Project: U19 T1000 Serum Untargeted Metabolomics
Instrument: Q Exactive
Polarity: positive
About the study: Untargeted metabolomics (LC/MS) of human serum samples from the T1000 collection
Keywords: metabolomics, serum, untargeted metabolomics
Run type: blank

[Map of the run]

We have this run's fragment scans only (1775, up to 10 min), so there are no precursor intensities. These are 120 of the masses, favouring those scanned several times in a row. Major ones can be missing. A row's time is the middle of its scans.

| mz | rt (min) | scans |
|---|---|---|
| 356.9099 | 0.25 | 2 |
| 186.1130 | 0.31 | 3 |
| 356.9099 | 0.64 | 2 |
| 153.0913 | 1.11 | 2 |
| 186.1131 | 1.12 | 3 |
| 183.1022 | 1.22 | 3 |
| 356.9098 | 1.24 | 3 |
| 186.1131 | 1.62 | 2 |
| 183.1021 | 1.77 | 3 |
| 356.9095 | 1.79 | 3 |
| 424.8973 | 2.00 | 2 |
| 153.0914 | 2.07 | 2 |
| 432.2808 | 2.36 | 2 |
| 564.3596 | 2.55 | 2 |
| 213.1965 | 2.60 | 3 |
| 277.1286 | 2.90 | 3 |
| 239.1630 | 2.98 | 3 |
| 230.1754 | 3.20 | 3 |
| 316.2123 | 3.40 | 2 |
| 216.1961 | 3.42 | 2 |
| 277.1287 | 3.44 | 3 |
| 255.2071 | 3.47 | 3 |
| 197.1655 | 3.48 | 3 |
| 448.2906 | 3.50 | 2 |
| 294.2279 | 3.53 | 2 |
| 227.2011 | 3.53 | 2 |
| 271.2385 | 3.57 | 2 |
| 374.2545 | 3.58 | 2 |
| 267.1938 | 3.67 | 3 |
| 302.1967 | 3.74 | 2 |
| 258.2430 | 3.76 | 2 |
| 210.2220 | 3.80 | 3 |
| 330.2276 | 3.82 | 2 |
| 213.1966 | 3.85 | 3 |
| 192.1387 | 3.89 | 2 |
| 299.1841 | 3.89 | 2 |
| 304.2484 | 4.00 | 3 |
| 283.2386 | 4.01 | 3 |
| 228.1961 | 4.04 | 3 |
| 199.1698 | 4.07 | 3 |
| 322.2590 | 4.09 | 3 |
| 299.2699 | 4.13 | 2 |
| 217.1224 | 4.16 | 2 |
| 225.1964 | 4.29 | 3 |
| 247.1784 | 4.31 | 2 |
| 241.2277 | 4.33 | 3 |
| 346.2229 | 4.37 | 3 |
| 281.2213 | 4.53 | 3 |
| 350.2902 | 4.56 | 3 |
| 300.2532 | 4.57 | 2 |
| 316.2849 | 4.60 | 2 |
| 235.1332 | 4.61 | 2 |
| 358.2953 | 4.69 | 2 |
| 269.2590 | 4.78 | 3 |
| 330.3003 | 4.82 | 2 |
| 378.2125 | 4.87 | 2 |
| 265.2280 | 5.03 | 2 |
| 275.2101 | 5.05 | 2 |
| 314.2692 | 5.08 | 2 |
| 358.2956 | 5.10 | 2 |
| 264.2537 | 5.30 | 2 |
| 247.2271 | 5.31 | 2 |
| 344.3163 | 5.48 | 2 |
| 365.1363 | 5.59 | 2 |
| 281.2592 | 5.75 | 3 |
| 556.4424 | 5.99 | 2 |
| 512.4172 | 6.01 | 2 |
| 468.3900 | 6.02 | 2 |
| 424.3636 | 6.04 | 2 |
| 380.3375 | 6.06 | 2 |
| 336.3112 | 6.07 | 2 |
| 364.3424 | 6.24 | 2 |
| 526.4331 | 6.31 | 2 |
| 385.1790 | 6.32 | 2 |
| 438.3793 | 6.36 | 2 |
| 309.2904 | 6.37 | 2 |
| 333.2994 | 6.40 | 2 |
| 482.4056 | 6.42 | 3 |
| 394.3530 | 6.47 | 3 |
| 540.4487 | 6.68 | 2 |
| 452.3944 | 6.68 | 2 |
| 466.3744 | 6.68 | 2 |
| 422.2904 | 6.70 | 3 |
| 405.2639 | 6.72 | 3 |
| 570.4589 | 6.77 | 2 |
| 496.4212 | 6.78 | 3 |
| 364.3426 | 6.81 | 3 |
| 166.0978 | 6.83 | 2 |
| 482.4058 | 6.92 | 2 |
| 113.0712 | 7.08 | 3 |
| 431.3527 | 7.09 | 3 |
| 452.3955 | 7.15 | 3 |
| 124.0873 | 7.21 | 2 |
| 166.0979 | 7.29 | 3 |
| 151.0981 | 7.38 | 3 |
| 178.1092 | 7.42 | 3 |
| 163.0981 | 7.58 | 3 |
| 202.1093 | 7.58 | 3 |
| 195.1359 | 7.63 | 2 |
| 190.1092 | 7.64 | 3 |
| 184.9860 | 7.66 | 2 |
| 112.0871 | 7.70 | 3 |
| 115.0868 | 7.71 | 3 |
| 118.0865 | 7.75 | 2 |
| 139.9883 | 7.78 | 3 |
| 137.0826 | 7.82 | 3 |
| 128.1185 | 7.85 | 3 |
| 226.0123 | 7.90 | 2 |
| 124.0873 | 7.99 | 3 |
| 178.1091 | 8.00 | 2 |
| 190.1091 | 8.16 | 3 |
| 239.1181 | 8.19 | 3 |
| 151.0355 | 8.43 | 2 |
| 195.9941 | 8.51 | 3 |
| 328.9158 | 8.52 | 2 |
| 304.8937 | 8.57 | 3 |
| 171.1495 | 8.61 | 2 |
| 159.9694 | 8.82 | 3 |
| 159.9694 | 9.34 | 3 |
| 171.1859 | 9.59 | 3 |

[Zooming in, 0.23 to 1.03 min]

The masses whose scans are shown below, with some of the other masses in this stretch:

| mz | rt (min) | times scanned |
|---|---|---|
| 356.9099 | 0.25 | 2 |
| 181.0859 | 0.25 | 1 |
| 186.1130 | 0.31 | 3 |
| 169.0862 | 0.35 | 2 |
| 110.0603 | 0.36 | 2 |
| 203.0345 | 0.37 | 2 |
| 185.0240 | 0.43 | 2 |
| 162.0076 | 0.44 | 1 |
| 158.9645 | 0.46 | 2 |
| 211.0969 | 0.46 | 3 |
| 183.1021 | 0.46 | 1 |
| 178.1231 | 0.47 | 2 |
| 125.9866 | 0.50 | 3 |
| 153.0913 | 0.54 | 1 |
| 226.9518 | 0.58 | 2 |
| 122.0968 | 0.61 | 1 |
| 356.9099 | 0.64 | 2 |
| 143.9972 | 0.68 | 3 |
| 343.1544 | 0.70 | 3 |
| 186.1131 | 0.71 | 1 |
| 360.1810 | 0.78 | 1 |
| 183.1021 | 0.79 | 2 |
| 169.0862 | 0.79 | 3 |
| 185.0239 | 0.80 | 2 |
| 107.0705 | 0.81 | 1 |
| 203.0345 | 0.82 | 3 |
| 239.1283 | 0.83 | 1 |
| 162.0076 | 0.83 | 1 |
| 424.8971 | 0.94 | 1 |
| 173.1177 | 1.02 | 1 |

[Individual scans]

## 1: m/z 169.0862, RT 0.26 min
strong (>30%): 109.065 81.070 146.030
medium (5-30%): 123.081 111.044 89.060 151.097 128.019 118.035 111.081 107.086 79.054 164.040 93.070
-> Ion C9H13O3+, likely [M+H]+ of C9H12O3; structure open.
Peaks:
  m/z 111.081 C7H11O+ (C2H2O2 lost)
  m/z 111.044 C6H7O2+ (C3H6O lost)
  m/z 109.065 C7H9O+ (C2H4O2 lost)
  m/z 107.086 C8H11+ (CH2O3 lost)
  m/z 93.070 C7H9+ (C2H4O3 lost)
  m/z 89.060 C4H9O2+ (C5H4O lost)
  m/z 81.070 C6H9+ (C3H4O3 lost)
  m/z 79.054 C6H7+ (C3H6O3 lost)
Ranked candidates for C9H12O3 [M+H]+:
  3,5-dimethyl-5-(2-oxopropyl)furan-2-one, CC(=O)CC1(C)C=C(C)C(=O)O1 0.19
  3-methyl-2-(3-oxobutyl)-2H-furan-5-one, CC(=O)CCC1OC(=O)C=C1C 0.08
  CC(=O)CCC1=C(C)COC1=O (in silico) 0.07
  CC(=O)CC1OC(=O)C(C)=C1C (in silico) 0.03
  other 0.63

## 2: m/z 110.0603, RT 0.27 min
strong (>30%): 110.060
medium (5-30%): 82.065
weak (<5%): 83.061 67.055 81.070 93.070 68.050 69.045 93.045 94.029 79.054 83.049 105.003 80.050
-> Ion formula C6H8NO+; adduct and structure open.

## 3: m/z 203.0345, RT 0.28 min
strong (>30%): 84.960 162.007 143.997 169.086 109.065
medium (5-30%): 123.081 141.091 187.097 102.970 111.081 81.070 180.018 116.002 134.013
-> Likely calcium adduct ion: CaC5H11N2O4+.

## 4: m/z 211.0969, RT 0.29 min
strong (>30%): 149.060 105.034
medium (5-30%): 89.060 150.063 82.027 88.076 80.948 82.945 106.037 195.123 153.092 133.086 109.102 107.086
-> Likely 2-(2-Hydroxyethoxy)ethyl benzoate, O=C(OCCOCCO)c1ccccc1 (C11H14O4, [M+H]+). Likely class: Benzene and substituted derivatives.
Peaks:
  m/z 153.092 C9H13O2+ (C2H2O2 lost)
  m/z 149.060 C9H9O2+ (piece *CCOC(=O)c1ccccc1)
  m/z 109.102 C8H13+
  m/z 107.086 C8H11+
  m/z 105.034 C7H5O+ benzoyl
  m/z 89.060 C4H9O2+ (piece *CCOCCO)
Ranked candidates for C11H14O4 [M+H]+:
  2-(2-Hydroxyethoxy)ethyl benzoate, O=C(OCCOCCO)c1ccccc1 0.71
  other 0.29

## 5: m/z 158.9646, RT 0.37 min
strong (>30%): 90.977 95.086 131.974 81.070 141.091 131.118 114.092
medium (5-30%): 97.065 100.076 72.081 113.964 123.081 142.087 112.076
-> Reads as salt cluster ion. A better scan would help confirm this.

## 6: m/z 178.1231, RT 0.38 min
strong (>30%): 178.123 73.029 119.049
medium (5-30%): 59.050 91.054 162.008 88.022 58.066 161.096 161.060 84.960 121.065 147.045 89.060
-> Tentative composition C11H16NO+.

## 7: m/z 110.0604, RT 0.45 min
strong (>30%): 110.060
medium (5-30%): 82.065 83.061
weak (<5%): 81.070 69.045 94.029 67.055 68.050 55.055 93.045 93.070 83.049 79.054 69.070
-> Ion formula C6H8NO+; adduct and structure open.

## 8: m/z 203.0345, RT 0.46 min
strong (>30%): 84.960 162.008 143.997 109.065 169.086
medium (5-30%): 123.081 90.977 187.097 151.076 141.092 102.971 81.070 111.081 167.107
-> Likely calcium adduct ion: CaC5H11N2O4+.

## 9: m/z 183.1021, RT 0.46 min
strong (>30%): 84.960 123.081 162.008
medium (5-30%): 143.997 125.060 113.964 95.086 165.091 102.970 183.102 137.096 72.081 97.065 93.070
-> Ion C10H15O3+, likely [M+H]+ of C10H14O3; structure open. Much of the strong signal is not assigned to this ion.

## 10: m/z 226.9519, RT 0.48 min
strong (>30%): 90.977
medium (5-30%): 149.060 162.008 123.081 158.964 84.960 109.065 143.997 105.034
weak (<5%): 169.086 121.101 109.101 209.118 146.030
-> Reads as salt cluster ion. A better scan would help confirm this.

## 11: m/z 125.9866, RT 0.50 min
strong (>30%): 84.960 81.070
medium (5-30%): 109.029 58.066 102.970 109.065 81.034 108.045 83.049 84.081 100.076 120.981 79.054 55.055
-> No confident match or formula.

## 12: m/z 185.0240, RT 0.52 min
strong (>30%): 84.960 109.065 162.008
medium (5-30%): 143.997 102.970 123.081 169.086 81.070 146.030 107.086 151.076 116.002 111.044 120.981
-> Reads as inorganic or metal-containing ion. A better scan would help confirm this.

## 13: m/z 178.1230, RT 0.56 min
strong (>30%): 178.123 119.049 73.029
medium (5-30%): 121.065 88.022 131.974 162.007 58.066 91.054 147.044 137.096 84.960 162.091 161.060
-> Ion C11H16NO+, likely [M+H]+ of C11H15NO; structure open.
Peaks:
  m/z 178.123 C11H16NO+ (precursor)
  m/z 162.091 C10H12NO+ (CH4 lost)
  m/z 137.096 C9H13O+ (C2H3N lost)
  m/z 121.065 C8H9O+ (C3H7N lost)
  m/z 119.049 C8H7O+ (C3H9N lost)
  m/z 91.054 C7H7+ (C4H9NO lost)
  m/z 58.066 C3H8N+

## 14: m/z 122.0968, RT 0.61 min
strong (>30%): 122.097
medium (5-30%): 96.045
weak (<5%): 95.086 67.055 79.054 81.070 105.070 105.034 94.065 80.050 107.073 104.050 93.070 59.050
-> Ion formula C8H12N+; adduct and structure open.
Peaks:
  m/z 122.097 C8H12N+ (precursor)
  m/z 107.073 C7H9N+•
  m/z 105.070 C8H9+ (NH3 lost)
  m/z 95.086 C7H11+ (HCN lost)
  m/z 94.065 C6H8N+ (C2H4 lost)
  m/z 93.070 C7H9+ (CH3N lost)
  m/z 81.070 C6H9+ (C2H3N lost)
  m/z 80.050 C5H6N+ (C3H6 lost)
  m/z 79.054 C6H7+ (C2H5N lost)
  m/z 67.055 C5H7+ (C3H5N lost)

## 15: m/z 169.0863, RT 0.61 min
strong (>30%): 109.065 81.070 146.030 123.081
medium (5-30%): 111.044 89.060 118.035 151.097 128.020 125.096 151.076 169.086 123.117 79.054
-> Ion C9H13O3+, likely [M+H]+ of C9H12O3; structure open.
Peaks:
  m/z 169.086 C9H13O3+ (precursor)
  m/z 151.076 C9H11O2+ (H2O lost)
  m/z 125.096 C8H13O+ (CO2 lost)
  m/z 111.044 C6H7O2+ (C3H6O lost)
  m/z 109.065 C7H9O+ (C2H4O2 lost)
  m/z 89.060 C4H9O2+ (C5H4O lost)
  m/z 81.070 C6H9+ (C3H4O3 lost)
  m/z 79.054 C6H7+ (C3H6O3 lost)
Ranked candidates for C9H12O3 [M+H]+:
  3,5-dimethyl-5-(2-oxopropyl)furan-2-one, CC(=O)CC1(C)C=C(C)C(=O)O1 0.19
  3-methyl-2-(3-oxobutyl)-2H-furan-5-one, CC(=O)CCC1OC(=O)C=C1C 0.08
  CC(=O)CCC1=C(C)COC1=O (in silico) 0.07
  CC(=O)CC1OC(=O)C(C)=C1C (in silico) 0.03
  other 0.63

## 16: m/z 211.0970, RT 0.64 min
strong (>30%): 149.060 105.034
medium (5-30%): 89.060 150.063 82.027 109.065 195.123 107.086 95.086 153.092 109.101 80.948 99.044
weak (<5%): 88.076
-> Tentatively 2-(2-Hydroxyethoxy)ethyl benzoate, O=C(OCCOCCO)c1ccccc1 (C11H14O4, [M+H]+). Likely class: Benzene and substituted derivatives.
Peaks:
  m/z 153.092 C9H13O2+ (C2H2O2 lost)
  m/z 149.060 C9H9O2+ (C2H6O2 lost)
  m/z 109.101 C8H13+
  m/z 109.065 C7H9O+
  m/z 107.086 C8H11+
  m/z 105.034 C7H5O+
  m/z 99.044 C5H7O2+
  m/z 95.086 C7H11+
  m/z 89.060 C4H9O2+
Ranked candidates for C11H14O4 [M+H]+:
  2-(2-Hydroxyethoxy)ethyl benzoate, O=C(OCCOCCO)c1ccccc1 0.70
  other 0.30

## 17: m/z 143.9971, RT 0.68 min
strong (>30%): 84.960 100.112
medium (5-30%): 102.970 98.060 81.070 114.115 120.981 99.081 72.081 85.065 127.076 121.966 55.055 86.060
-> Unassigned.

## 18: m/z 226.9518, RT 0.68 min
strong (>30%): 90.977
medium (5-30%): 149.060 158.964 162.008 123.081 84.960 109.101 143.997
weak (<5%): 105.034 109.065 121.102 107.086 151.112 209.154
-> Reads as salt cluster ion. A better scan would help confirm this.

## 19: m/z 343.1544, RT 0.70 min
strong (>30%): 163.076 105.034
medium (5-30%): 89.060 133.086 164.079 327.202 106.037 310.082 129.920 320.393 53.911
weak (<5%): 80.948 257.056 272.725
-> Tentative composition C20H23O5+. This ion alone may not settle the call.
Peaks:
  m/z 163.076 C10H11O2+
  m/z 105.034 C7H5O+

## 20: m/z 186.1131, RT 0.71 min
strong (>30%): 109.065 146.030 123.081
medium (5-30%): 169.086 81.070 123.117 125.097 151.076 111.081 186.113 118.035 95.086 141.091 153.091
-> Ion C9H16NO3+, likely [M+NH4]+ of C9H12O3; structure open.
Peaks:
  m/z 186.113 C9H16NO3+ (precursor)
  m/z 169.086 C9H13O3+ (NH3 lost)
  m/z 151.076 C9H11O2+ (H2O + NH3 lost)
  m/z 141.091 C8H13O2+ (CH3NO lost)
  m/z 125.097 C8H13O+ (CH3NO2 lost)
  m/z 111.081 C7H11O+ (C2H5NO2 lost)
  m/z 109.065 C7H9O+ (C2H7NO2 lost)
  m/z 95.086 C7H11+ (C2H5NO3 lost)
  m/z 81.070 C6H9+

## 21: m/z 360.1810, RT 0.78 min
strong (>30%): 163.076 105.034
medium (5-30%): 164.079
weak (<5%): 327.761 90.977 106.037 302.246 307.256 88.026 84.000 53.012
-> Tentatively Di(propylene glycol) dibenzoate, CC(COCC(C)OC(=O)c1ccccc1)OC(=O)c1ccccc1 (C20H22O5, [M+NH4]+). Likely class: Benzene and substituted derivatives.
Peaks:
  m/z 163.076 C10H11O2+
  m/z 105.034 C7H5O+
Ranked candidates for C20H22O5 [M+NH4]+:
  Di(propylene glycol) dibenzoate, CC(COCC(C)OC(=O)c1ccccc1)OC(=O)c1ccccc1 0.55
  2-(2-benzoyloxypropoxy)propyl benzoate, CC(COC(=O)c1ccccc1)OCC(C)OC(=O)c1ccccc1 0.14
  2-(1-benzoyloxypropan-2-yloxy)propyl benzoate, CC(COC(=O)c1ccccc1)OC(C)COC(=O)c1ccccc1 0.06
  3-(3-benzoyloxypropoxy)propyl benzoate, O=C(OCCCOCCCOC(=O)c1ccccc1)c1ccccc1 0.04
  other 0.21

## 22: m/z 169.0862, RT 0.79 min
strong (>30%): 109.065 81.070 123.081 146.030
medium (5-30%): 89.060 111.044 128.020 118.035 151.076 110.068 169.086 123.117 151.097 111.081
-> Ion C9H13O3+, likely [M+H]+ of C9H12O3; structure open.
Peaks:
  m/z 169.086 C9H13O3+ (precursor)
  m/z 151.076 C9H11O2+ (H2O lost)
  m/z 111.081 C7H11O+ (C2H2O2 lost)
  m/z 111.044 C6H7O2+ (C3H6O lost)
  m/z 109.065 C7H9O+ (C2H4O2 lost)
  m/z 89.060 C4H9O2+ (C5H4O lost)
  m/z 81.070 C6H9+ (C3H4O3 lost)
Ranked candidates for C9H12O3 [M+H]+:
  3-methyl-2-(3-oxobutyl)-2H-furan-5-one, CC(=O)CCC1OC(=O)C=C1C 0.08
  3,5-dimethyl-5-(2-oxopropyl)furan-2-one, CC(=O)CC1(C)C=C(C)C(=O)O1 0.05
  CC(=O)CCC1=C(C)COC1=O (in silico) 0.04
  other 0.83

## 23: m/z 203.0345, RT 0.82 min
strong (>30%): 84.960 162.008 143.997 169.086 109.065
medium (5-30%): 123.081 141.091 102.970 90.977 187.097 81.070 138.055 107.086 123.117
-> Likely calcium adduct ion: CaC5H11N2O4+.

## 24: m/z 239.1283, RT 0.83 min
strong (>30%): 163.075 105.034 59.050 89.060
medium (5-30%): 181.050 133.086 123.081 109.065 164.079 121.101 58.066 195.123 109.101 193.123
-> Tentative composition C13H19O4+. The call may need more than this one scan.
Peaks:
  m/z 193.123 C12H17O2+ (CH2O2 lost)
  m/z 181.050 C9H9O4+ (C4H10 lost)
  m/z 163.075 C10H11O2+ (C3H8O2 lost)
  m/z 133.086 C6H13O3+
  m/z 121.101 C9H13+
  m/z 109.101 C8H13+
  m/z 109.065 C7H9O+
  m/z 105.034 C7H5O+
  m/z 89.060 C4H9O2+
  m/z 59.050 C3H7O+

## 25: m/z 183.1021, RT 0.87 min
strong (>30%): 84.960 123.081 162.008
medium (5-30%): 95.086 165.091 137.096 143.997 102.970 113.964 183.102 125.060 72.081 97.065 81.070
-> Ion C10H15O3+, likely [M+H]+ of C10H14O3; structure open. Much of the strong signal is not assigned to this ion.

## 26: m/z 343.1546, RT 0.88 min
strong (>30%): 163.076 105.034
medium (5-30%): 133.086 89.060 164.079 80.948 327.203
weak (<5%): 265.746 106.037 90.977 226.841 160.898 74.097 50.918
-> Tentatively Di(propylene glycol) dibenzoate, CC(COCC(C)OC(=O)c1ccccc1)OC(=O)c1ccccc1 (C20H22O5, [M+H]+). Likely class: Benzene and substituted derivatives.
Peaks:
  m/z 163.076 C10H11O2+
  m/z 105.034 C7H5O+
Ranked candidates for C20H22O5 [M+H]+:
  Di(propylene glycol) dibenzoate, CC(COCC(C)OC(=O)c1ccccc1)OC(=O)c1ccccc1 0.59
  2-(2-benzoyloxypropoxy)propyl benzoate, CC(COC(=O)c1ccccc1)OCC(C)OC(=O)c1ccccc1 0.11
  3-(3-benzoyloxypropoxy)propyl benzoate, O=C(OCCCOCCCOC(=O)c1ccccc1)c1ccccc1 0.10
  2-(1-benzoyloxypropan-2-yloxy)propyl benzoate, CC(COC(=O)c1ccccc1)OC(C)COC(=O)c1ccccc1 0.09
  other 0.11

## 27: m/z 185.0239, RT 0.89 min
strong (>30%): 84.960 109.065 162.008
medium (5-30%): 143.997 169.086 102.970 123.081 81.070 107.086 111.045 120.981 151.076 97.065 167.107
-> Reads as inorganic or metal-containing ion. A better scan would help confirm this.

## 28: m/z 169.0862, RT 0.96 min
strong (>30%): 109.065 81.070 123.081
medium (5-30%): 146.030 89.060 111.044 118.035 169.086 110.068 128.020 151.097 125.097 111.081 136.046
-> Ion C9H13O3+, likely [M+H]+ of C9H12O3; structure open.
Peaks:
  m/z 169.086 C9H13O3+ (precursor)
  m/z 125.097 C8H13O+ (CO2 lost)
  m/z 111.081 C7H11O+ (C2H2O2 lost)
  m/z 111.044 C6H7O2+ (C3H6O lost)
  m/z 109.065 C7H9O+ (C2H4O2 lost)
  m/z 89.060 C4H9O2+ (C5H4O lost)
  m/z 81.070 C6H9+ (C3H4O3 lost)
Ranked candidates for C9H12O3 [M+H]+:
  3,5-dimethyl-5-(2-oxopropyl)furan-2-one, CC(=O)CC1(C)C=C(C)C(=O)O1 0.19
  3-methyl-2-(3-oxobutyl)-2H-furan-5-one, CC(=O)CCC1OC(=O)C=C1C 0.08
  CC(=O)CCC1=C(C)COC1=O (in silico) 0.07
  CC(=O)CC1OC(=O)C(C)=C1C (in silico) 0.03
  other 0.63

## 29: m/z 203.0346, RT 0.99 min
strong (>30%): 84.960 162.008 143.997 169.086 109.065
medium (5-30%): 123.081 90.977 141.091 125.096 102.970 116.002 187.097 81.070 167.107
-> Likely calcium adduct ion: CaC5H11N2O4+.

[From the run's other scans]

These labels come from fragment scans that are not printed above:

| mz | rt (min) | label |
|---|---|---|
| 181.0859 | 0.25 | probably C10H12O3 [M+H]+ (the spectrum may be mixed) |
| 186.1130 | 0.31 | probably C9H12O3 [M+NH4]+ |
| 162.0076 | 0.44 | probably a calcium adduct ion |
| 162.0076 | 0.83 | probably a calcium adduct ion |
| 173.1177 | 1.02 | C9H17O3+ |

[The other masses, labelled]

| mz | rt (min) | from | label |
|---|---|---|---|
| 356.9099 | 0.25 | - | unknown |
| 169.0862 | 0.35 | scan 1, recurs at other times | probably C9H12O3 [M+H]+ (perhaps background, or a peak's tail) |
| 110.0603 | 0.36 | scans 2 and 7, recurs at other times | probably C6H8NO+ (perhaps background, or a peak's tail) |
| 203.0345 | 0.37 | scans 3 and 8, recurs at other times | probably a calcium adduct ion (perhaps background, or a peak's tail) |
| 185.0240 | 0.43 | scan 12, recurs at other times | probably an inorganic or metal-containing ion (perhaps background, or a peak's tail) |
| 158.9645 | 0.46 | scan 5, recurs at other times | probably a salt cluster ion (perhaps background, or a peak's tail) |
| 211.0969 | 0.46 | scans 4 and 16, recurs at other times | likely 2-(2-Hydroxyethoxy)ethyl benzoate, C11H14O4 [M+H]+, usually a lab contaminant (perhaps background, or a peak's tail) |
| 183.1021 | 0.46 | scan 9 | probably C10H14O3 [M+H]+ (the spectrum may be mixed) |
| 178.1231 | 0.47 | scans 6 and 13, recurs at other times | probably C11H15NO [M+H]+ (perhaps background, or a peak's tail) |
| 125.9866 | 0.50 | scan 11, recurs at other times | unknown (perhaps background, or a peak's tail) |
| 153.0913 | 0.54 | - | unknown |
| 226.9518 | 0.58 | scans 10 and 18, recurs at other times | probably a salt cluster ion (perhaps background, or a peak's tail) |
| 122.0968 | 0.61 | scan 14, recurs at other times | C8H12N+ (perhaps background, or a peak's tail) |
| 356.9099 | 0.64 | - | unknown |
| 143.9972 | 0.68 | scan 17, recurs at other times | unknown (perhaps background, or a peak's tail) |
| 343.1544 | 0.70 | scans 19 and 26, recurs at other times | tentatively Di(propylene glycol) dibenzoate, C20H22O5 [M+H]+, usually a lab contaminant (perhaps background, or a peak's tail) |
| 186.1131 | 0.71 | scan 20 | probably C9H12O3 [M+NH4]+ |
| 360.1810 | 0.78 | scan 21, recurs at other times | tentatively Di(propylene glycol) dibenzoate, C20H22O5 [M+NH4]+, usually a lab contaminant (perhaps background, or a peak's tail) |
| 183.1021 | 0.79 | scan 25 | probably C10H14O3 [M+H]+ (the spectrum may be mixed) |
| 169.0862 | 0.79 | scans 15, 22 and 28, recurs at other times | probably C9H12O3 [M+H]+ (perhaps background, or a peak's tail) |
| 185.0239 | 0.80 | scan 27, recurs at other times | probably an inorganic or metal-containing ion (perhaps background, or a peak's tail) |
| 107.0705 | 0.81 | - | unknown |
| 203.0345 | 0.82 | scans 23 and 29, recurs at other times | probably a calcium adduct ion (perhaps background, or a peak's tail) |
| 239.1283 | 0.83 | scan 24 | tentatively C13H19O4+ |
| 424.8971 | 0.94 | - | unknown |